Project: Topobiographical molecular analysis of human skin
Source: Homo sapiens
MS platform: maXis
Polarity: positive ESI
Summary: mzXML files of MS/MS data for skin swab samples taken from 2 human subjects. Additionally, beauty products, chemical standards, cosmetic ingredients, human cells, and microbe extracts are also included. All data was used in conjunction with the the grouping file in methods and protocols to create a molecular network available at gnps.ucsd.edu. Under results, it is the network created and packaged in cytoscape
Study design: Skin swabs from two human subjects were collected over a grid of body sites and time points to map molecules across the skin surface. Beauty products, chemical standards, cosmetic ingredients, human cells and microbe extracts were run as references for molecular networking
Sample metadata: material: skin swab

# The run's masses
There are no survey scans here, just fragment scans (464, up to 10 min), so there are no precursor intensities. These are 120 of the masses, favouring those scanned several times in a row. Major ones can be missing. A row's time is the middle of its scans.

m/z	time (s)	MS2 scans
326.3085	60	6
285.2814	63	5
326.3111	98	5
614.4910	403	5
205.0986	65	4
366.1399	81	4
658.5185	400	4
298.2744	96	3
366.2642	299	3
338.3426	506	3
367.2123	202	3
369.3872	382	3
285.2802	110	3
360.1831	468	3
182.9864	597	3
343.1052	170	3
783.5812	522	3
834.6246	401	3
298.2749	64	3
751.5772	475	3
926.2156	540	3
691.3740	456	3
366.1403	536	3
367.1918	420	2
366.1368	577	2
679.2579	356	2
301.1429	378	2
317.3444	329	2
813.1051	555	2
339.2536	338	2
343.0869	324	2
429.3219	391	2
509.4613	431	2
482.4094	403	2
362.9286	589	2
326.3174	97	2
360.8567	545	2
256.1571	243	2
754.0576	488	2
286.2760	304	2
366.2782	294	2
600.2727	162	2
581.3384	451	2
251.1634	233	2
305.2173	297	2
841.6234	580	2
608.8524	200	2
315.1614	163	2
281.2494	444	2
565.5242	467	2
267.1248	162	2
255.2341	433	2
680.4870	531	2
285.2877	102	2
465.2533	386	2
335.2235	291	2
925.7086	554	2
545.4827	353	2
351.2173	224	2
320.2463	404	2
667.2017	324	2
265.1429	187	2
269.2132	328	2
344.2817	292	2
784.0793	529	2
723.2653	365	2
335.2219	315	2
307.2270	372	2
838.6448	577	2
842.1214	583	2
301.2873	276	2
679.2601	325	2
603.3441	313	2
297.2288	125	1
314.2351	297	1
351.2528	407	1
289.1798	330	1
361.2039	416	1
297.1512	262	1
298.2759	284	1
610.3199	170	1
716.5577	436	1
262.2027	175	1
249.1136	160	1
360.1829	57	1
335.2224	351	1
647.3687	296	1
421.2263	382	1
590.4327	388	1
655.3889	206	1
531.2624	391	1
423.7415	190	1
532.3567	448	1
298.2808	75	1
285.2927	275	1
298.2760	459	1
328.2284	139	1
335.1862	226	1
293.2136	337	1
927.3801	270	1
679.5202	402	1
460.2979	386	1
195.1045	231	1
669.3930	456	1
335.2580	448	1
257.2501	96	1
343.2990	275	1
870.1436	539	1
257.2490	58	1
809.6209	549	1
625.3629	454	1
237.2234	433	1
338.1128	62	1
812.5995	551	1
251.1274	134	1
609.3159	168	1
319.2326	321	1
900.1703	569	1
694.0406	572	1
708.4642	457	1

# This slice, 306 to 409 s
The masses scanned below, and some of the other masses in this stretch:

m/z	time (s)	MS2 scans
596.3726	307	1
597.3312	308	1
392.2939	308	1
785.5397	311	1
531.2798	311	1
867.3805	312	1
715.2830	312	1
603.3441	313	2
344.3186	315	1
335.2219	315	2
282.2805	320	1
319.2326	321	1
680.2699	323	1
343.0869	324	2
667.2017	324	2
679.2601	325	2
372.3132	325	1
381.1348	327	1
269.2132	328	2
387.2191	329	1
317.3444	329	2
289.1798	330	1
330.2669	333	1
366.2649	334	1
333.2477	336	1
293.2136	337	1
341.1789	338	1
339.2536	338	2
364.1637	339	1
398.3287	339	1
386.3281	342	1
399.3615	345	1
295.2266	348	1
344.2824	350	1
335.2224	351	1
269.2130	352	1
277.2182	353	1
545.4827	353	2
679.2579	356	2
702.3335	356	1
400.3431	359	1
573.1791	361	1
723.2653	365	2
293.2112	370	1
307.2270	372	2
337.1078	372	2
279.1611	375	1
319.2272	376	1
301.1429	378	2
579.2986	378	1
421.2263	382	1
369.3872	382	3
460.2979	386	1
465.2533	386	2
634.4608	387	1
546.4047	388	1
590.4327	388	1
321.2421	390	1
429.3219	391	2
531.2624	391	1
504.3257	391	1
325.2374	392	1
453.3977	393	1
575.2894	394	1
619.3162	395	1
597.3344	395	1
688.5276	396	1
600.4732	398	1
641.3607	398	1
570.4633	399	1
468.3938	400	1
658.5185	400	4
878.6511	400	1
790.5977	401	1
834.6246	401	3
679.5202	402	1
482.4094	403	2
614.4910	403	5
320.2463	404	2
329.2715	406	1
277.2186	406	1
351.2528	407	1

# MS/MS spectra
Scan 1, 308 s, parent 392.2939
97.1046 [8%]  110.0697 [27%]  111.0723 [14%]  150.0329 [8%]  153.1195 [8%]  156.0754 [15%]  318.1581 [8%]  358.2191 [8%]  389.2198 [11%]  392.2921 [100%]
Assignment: Tentative composition C22H38N3O3+. A better scan would help confirm this.

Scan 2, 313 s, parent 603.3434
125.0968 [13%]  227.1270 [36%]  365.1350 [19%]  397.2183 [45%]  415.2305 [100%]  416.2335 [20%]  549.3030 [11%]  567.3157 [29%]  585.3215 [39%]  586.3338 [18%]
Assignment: Tentative composition C30H51O12+.
Fragment ions: 125.0968: C8H13O+; 227.1270: C12H19O4+; 397.2183: C21H33O7+; 415.2305: C21H35O8+; 549.3030: C30H45O9+ (loss of 3 H2O); 567.3157: C30H47O10+ (loss of 2 H2O); 585.3215: C30H49O11+ (loss of H2O)

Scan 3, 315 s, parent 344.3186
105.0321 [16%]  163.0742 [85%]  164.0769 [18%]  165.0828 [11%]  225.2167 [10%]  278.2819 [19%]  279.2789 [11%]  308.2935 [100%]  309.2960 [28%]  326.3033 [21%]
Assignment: Tentative composition C20H42NO3+. A better scan would help confirm this.

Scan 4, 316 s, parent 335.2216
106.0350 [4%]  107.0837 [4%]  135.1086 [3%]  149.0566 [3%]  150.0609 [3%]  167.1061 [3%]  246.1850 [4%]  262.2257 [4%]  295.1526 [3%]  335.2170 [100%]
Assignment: Tentative composition C20H31O4+. A better scan would help confirm this.

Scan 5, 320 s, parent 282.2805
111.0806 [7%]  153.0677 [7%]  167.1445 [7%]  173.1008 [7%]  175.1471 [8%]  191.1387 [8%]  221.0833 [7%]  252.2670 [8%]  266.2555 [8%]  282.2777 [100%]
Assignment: Tentative composition C18H36NO+. A better scan would help confirm this.

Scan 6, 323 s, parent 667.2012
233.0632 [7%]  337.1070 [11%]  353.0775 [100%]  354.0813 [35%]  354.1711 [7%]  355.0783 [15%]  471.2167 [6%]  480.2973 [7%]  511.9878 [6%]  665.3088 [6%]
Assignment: Tentative composition C32H36NaO14+.

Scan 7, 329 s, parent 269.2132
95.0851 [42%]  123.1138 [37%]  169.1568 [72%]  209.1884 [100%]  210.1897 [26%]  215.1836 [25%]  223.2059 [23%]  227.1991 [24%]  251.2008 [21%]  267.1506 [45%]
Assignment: Tentative composition C16H29O3+. A better scan would help confirm this.

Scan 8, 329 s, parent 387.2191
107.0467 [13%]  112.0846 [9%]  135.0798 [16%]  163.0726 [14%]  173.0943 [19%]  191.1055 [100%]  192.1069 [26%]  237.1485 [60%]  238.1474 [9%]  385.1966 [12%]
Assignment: [M+H]+ of C23H30O5; best candidate, uncertain: CCOCC(O)COc1ccc(C(C)(C)c2ccc(OCC3CO3)cc2)cc1.
Fragment ions: 107.0467: C7H7O+; 135.0798: C9H11O+; 163.0726: C10H11O2+; 173.0943: C12H13O+; 191.1055: C12H15O2+; 237.1485: C14H21O3+
Possible structures for C23H30O5 [M+H]+ (probability): CCOCC(O)COc1ccc(C(C)(C)c2ccc(OCC3CO3)cc2)cc1: 0.56; something else: 0.44

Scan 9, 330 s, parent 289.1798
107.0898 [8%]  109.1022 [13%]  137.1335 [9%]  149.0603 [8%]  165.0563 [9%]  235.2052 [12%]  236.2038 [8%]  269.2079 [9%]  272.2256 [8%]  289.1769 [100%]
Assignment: Tentative composition C18H25O3+.

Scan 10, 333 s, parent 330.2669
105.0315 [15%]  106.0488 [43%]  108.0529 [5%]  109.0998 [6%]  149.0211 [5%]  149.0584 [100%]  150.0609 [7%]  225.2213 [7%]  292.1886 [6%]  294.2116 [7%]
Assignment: Tentative composition C18H36NO4+. A better scan would help confirm this.
Fragment ions: 105.0315: C7H5O+; 106.0488: C3H8NO3+; 109.0998: C8H13+; 149.0584: C9H9O2+; 225.2213: C15H29O+

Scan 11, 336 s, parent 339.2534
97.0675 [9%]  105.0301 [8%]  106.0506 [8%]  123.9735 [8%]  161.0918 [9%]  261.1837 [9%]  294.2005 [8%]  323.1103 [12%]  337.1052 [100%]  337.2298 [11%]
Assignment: Tentative composition C18H36NaO4+. A better scan would help confirm this. Some main peaks are unassigned, so the spectrum may be mixed.

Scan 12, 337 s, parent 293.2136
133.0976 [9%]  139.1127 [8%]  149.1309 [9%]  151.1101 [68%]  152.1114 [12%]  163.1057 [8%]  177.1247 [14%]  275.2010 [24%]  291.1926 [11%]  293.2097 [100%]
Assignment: Tentative composition C18H29O3+.
Fragment ions: 139.1127: C9H15O+; 149.1309: C11H17+; 151.1101: C10H15O+; 177.1247: C12H17O+; 275.2010: C18H27O2+ (loss of H2O); 293.2097: precursor
Possible structures for C18H28O3 [M+H]+ (probability): Mueggelone, CCC=CCC1OC1C=CC1CCCCCCCC(=O)O1: 0.18; 12,13(S)-EOTrE, CCC=CCC1OC1=CC=CCCCCCCCC(=O)O: 0.04; something else: 0.78

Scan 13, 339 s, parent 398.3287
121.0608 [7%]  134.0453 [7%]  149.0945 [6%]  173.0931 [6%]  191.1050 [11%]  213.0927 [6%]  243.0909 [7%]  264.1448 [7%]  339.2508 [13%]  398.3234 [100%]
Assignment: Tentative composition C23H44NO4+. A better scan would help confirm this.

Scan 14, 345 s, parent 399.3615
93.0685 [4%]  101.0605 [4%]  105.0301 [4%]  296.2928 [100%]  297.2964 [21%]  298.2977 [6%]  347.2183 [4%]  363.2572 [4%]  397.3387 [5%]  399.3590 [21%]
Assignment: [M+H]+ of C23H46N2O3; probably pendecamaine, CCCCCCCCCCCCCCCC(=O)NCCC[N+](C)(C)CC(=O)[O-] or a near isomer. Likely class: Carboxylic acids and derivatives.
Fragment ions: 296.2928: C19H38NO+; 399.3590: precursor

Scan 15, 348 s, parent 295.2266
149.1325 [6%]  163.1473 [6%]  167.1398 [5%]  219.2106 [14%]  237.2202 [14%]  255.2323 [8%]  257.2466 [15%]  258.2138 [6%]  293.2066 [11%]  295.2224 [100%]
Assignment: Tentative composition C18H31O3+. A better scan would help confirm this.

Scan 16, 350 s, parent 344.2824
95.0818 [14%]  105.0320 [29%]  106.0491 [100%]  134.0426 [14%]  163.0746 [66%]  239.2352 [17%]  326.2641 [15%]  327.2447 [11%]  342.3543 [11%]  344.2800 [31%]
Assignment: Tentative composition C19H38NO4+.
Fragment ions: 105.0320: C7H5O+; 106.0491: C3H8NO3+; 134.0426: C4H8NO4+; 163.0746: C10H11O2+; 239.2352: C16H31O+; 326.2641: C19H36NO3+ (loss of H2O); 344.2800: precursor

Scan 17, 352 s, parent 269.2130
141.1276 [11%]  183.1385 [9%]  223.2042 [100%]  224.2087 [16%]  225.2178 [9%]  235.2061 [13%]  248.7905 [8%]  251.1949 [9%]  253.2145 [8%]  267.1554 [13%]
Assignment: Tentative composition C16H29O3+. A better scan would help confirm this.
Fragment ions: 141.1276: C9H17O+; 183.1385: C11H19O2+ (loss of C5H10O); 223.2042: C15H27O+ (loss of CH2O2); 225.2178: C15H29O+ (loss of CO2)

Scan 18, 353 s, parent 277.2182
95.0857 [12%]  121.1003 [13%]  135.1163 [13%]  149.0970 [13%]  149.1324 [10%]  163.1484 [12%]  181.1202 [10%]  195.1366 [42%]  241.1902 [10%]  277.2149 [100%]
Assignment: Tentative composition C18H29O2+.
Fragment ions: 95.0857: C7H11+; 121.1003: C9H13+; 135.1163: C10H15+; 149.0970: C10H13O+; 149.1324: C11H17+; 163.1484: C12H19+; 181.1202: C11H17O2+ (loss of C7H12); 195.1366: C12H19O2+ (loss of C6H10); 277.2149: precursor

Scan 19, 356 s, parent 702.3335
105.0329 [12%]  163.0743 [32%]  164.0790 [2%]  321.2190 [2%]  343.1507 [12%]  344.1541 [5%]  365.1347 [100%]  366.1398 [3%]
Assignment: Tentative composition C40H48NO10+. Another ion of the same compound would help confirm this.
Fragment ions: 105.0329: C7H5O+; 163.0743: C10H11O2+; 343.1507: C20H23O5+

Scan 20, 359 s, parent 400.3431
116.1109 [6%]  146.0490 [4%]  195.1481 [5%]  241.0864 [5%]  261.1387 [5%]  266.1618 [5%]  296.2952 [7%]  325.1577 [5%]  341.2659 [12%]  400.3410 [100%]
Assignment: The ion is C23H46NO4+.

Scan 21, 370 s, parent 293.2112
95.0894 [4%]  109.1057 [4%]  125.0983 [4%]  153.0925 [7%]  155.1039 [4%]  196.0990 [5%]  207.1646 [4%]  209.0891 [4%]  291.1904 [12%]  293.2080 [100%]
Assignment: Tentative composition C18H29O3+. A better scan would help confirm this.

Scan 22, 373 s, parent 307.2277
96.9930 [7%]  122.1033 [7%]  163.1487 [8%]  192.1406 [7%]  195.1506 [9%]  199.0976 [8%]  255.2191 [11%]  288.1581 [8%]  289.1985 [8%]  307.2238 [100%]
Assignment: Tentative composition C19H31O3+. A better scan would help confirm this.

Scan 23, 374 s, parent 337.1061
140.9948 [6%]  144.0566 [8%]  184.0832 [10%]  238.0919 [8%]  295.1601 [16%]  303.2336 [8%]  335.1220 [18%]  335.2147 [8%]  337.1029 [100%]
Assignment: The ion is C18H18NaO5+. Another ion of the same compound would help confirm this.

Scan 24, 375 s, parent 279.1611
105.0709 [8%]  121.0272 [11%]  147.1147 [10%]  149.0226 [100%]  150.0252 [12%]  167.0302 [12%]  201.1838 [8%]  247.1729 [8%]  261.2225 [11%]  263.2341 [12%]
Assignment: Ion C16H23O4+, likely [M+H]+ of C16H22O4; structure open. Likely class: Benzene and substituted derivatives.
Fragment ions: 105.0709: C8H9+; 121.0272: C7H5O2+; 147.1147: C11H15+; 149.0226: C8H5O3+
Possible structures for C16H22O4 [M+H]+ (probability): Diisobutyl phthalate, CC(C)COC(=O)c1ccccc1C(=O)OCC(C)C: 0.07; Octyl hydrogen phthalate, CCCCCCCCOC(=O)c1ccccc1C(=O)O: 0.04; something else: 0.89

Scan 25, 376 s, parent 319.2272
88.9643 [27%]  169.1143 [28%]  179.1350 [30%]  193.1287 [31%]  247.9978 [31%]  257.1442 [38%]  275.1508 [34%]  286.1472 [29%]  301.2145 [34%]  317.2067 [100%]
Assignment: Tentative composition C18H32NaO3+. Another ion of the same compound would help confirm this.

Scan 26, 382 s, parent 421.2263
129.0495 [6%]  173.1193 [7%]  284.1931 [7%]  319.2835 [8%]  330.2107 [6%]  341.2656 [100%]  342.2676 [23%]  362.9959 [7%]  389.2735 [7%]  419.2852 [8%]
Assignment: Tentatively 2-[2-(2-dodecoxyethoxy)ethoxy]ethyl hydrogen sulfate, CCCCCCCCCCCCOCCOCCOCCOS(=O)(=O)O or a related isomer (C18H38O7S, [M+Na]+). Likely class: Organic sulfuric acids and derivatives.
Fragment ions: 341.2656: C18H38NaO4+ (loss of SO3)

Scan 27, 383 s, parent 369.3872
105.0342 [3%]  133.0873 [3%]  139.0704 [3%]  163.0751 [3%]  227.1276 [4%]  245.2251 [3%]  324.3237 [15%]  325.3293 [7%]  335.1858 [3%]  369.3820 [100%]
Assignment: The ion is C23H49N2O+. A better scan would help confirm this.

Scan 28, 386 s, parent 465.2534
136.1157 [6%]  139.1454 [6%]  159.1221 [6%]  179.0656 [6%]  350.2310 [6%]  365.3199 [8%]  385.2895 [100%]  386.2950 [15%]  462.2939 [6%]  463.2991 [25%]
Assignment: Tentatively CCCCCCCCCCCCOCCOCCOCCOCCOS(=O)(=O)O or a related isomer (C20H42O8S, [M+Na]+). A better scan would help confirm this.
Fragment ions: 139.1454: C10H19+; 385.2895: C20H42NaO5+ (loss of SO3)

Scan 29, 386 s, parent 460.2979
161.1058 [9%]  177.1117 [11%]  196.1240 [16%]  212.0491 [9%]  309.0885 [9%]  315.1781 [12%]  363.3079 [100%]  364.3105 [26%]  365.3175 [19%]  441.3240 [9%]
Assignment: Appears at about the same time as scan 28, and together they fit one molecule, C20H42O8S, as [M+Na]+ there and [M+NH4]+ here. So this ion is probably C20H46NO8S+.
Fragment ions: 177.1117: C8H17O4+; 363.3079: C20H43O5+ (loss of H3NO3S)
Possible structures for C20H42O8S [M+NH4]+ (probability): CCCCCCCCCCCCOCCOCCOCCOCCOS(=O)(=O)O: 0.45; something else: 0.55

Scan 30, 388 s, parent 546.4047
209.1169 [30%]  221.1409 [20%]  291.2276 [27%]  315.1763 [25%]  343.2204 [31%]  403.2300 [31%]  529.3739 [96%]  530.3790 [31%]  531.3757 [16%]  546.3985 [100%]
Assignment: Tentative composition C29H56NO8+. A better scan would help confirm this.
Fragment ions: 209.1169: C12H17O3+; 291.2276: C19H31O2+; 315.1763: C16H27O6+; 403.2300: C20H35O8+; 529.3739: C29H53O8+ (loss of NH3); 546.3985: precursor

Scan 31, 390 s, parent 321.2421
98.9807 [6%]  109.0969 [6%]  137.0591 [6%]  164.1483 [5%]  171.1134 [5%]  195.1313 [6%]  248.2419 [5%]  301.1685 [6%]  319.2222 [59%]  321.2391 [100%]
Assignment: Tentative composition C20H33O3+. A better scan would help confirm this.

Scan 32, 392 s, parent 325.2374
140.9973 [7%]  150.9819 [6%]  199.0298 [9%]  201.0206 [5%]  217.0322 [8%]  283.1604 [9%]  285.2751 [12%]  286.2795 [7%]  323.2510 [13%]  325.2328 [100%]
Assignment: Tentative composition C17H34NaO4+. Another ion of the same compound would help confirm this.

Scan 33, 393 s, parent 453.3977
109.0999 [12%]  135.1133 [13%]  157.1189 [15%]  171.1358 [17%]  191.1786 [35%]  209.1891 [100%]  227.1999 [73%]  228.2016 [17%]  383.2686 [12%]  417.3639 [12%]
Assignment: Tentative composition C28H53O4+. Likely class: Fatty Acyls.
Fragment ions: 109.0999: C8H13+; 171.1358: C10H19O2+; 191.1786: C14H23+; 209.1891: C14H25O+; 227.1999: C14H27O2+

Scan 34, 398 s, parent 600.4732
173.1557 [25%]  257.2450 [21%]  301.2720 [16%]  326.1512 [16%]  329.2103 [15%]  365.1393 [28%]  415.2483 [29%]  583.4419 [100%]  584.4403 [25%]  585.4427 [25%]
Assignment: Tentative composition C30H66NO10+. A better scan would help confirm this.
Fragment ions: 257.2450: C16H33O2+; 301.2720: C18H37O3+; 329.2103: C21H29O3+; 415.2483: C18H39O10+; 583.4419: C30H63O10+ (loss of NH3); 584.4403: C29H62NO10+ (loss of CH4)

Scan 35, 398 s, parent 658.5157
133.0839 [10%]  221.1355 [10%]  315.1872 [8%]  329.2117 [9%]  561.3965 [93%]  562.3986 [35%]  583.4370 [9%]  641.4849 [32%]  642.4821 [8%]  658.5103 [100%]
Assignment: Tentative composition C33H72NO11+. A better scan would help confirm this.

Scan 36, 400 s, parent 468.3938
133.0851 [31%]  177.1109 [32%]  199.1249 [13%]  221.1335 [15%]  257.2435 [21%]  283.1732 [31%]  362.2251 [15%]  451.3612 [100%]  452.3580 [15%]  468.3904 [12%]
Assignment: Tentative composition C24H54NO7+.
Fragment ions: 257.2435: C16H33O2+; 283.1732: C12H27O7+; 451.3612: C24H51O7+ (loss of NH3); 452.3580: C23H50NO7+ (loss of CH4); 468.3904: precursor
Possible structures for C24H50O7 [M+NH4]+ (probability): Hexaethylene glycol monododecyl ether, CCCCCCCCCCCCOCCOCCOCCOCCOCCOCCO: 0.48; something else: 0.52

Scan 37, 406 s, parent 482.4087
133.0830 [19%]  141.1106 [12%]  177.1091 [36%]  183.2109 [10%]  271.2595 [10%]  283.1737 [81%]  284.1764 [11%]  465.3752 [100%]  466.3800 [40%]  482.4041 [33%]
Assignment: Tentative composition C25H56NO7+. Another ion of the same compound would help confirm this.
Fragment ions: 177.1091: C8H17O4+; 183.2109: C13H27+; 283.1737: C12H27O7+; 465.3752: C25H53O7+ (loss of NH3); 482.4041: precursor

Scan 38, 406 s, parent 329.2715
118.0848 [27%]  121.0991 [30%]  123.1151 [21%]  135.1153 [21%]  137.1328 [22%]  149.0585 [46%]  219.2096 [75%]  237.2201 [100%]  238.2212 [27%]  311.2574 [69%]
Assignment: Tentatively the lipid MG 16:1 (C19H36O4, [M+H]+). A better scan would help confirm this.
Fragment ions: 121.0991: C9H13+; 123.1151: C9H15+; 135.1153: C10H15+; 137.1328: C10H17+; 219.2096: C16H27+; 237.2201: C16H29O+ (loss of C3H8O3); 311.2574: C19H35O3+ (loss of H2O)

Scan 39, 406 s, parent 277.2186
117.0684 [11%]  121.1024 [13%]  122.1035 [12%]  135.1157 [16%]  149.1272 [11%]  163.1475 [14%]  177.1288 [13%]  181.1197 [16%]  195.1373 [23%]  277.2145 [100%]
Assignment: Tentative composition C18H29O2+.

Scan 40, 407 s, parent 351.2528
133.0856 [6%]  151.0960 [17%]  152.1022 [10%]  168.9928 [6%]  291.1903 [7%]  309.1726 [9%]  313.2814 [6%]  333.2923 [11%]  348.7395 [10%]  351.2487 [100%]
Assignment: Appears at about the same time as scan 38, and the two masses fit one molecule, C19H36O4, as [M+H]+ there and [M+Na]+ here. That would make the ion C19H36NaO4+.

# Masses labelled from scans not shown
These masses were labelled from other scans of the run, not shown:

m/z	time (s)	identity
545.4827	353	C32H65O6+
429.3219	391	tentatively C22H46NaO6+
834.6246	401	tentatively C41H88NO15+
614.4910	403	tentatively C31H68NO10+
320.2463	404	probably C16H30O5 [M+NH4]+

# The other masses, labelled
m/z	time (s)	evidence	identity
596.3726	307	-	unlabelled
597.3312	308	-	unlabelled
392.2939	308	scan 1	tentatively C22H38N3O3+
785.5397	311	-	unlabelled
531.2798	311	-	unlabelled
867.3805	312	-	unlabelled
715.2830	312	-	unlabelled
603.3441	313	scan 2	tentatively C30H51O12+
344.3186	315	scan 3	tentatively C20H42NO3+
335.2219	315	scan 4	tentatively C20H31O4+
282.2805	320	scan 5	tentatively C18H36NO+
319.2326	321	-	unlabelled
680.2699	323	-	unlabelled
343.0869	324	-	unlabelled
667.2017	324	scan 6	tentatively C32H36NaO14+
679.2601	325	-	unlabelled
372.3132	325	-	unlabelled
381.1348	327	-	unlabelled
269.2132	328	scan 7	tentatively C16H29O3+
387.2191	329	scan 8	tentatively CCOCC(O)COc1ccc(C(C)(C)c2ccc(OCC3CO3)cc2)cc1, C23H30O5 [M+H]+
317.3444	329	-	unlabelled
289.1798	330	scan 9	tentatively C18H25O3+
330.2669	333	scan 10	tentatively C18H36NO4+
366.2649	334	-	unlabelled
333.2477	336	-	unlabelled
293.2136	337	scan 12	tentatively C18H29O3+
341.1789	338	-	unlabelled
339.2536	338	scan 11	tentatively C18H36NaO4+ (the spectrum may be mixed)
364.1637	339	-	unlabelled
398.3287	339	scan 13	tentatively C23H44NO4+
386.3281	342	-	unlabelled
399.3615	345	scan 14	likely pendecamaine or an isomer, C23H46N2O3 [M+H]+, usually a lab contaminant
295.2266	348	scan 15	tentatively C18H31O3+
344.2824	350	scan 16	tentatively C19H38NO4+
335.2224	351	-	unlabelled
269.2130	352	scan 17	tentatively C16H29O3+
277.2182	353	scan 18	tentatively C18H29O2+
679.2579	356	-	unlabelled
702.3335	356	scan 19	tentatively C40H48NO10+
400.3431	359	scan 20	probably C23H46NO4+
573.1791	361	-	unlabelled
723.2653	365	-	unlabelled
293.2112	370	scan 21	tentatively C18H29O3+
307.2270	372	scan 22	tentatively C19H31O3+
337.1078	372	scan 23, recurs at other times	probably C18H18NaO5+ (perhaps background, or a peak's tail)
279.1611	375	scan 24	probably C16H22O4 [M+H]+
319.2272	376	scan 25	tentatively C18H32NaO3+
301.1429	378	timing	probably [M+Na]+ of the molecule that gives 279.1611 (C16H22O4)
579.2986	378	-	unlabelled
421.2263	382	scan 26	tentatively 2-[2-(2-dodecoxyethoxy)ethoxy]ethyl hydrogen sulfate or an isomer, C18H38O7S [M+Na]+, usually a lab contaminant
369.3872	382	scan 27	probably C23H49N2O+
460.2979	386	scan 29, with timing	probably [M+NH4]+ of the molecule that gives 465.2533 (tentatively CCCCCCCCCCCCOCCOCCOCCOCCOS(=O)(=O)O or an isomer), usually a lab contaminant
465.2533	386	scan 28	tentatively CCCCCCCCCCCCOCCOCCOCCOCCOS(=O)(=O)O or an isomer, C20H42O8S [M+Na]+, usually a lab contaminant
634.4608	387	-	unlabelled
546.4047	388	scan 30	tentatively C29H56NO8+
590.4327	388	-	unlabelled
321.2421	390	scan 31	tentatively C20H33O3+
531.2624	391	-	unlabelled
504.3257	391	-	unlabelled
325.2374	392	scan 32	tentatively C17H34NaO4+
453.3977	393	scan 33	tentatively C28H53O4+
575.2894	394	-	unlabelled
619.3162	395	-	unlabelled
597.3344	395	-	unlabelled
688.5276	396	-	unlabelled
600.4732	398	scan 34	tentatively C30H66NO10+
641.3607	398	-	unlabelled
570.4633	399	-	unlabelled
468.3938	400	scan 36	tentatively C24H54NO7+
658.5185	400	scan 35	tentatively C33H72NO11+
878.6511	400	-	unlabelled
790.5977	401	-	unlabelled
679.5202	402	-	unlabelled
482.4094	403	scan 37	tentatively C25H56NO7+
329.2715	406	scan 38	tentatively MG 16:1, C19H36O4 [M+H]+
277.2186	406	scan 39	tentatively C18H29O2+
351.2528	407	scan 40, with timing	probably [M+Na]+ of the molecule that gives 329.2715 (tentatively MG 16:1)

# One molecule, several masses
- At 375 s, 2 masses probably come from one molecule, C16H22O4: 279.1611 [M+H]+ and 301.1429 [M+Na]+.
- At 386 s, 2 masses probably come from one molecule, tentatively CCCCCCCCCCCCOCCOCCOCCOCCOS(=O)(=O)O or an isomer (C20H42O8S), usually a lab contaminant: 465.2533 [M+Na]+ and 460.2979 [M+NH4]+.
- At 406 s, 2 masses probably come from one molecule, tentatively MG 16:1 (C19H36O4): 329.2715 [M+H]+ and 351.2528 [M+Na]+.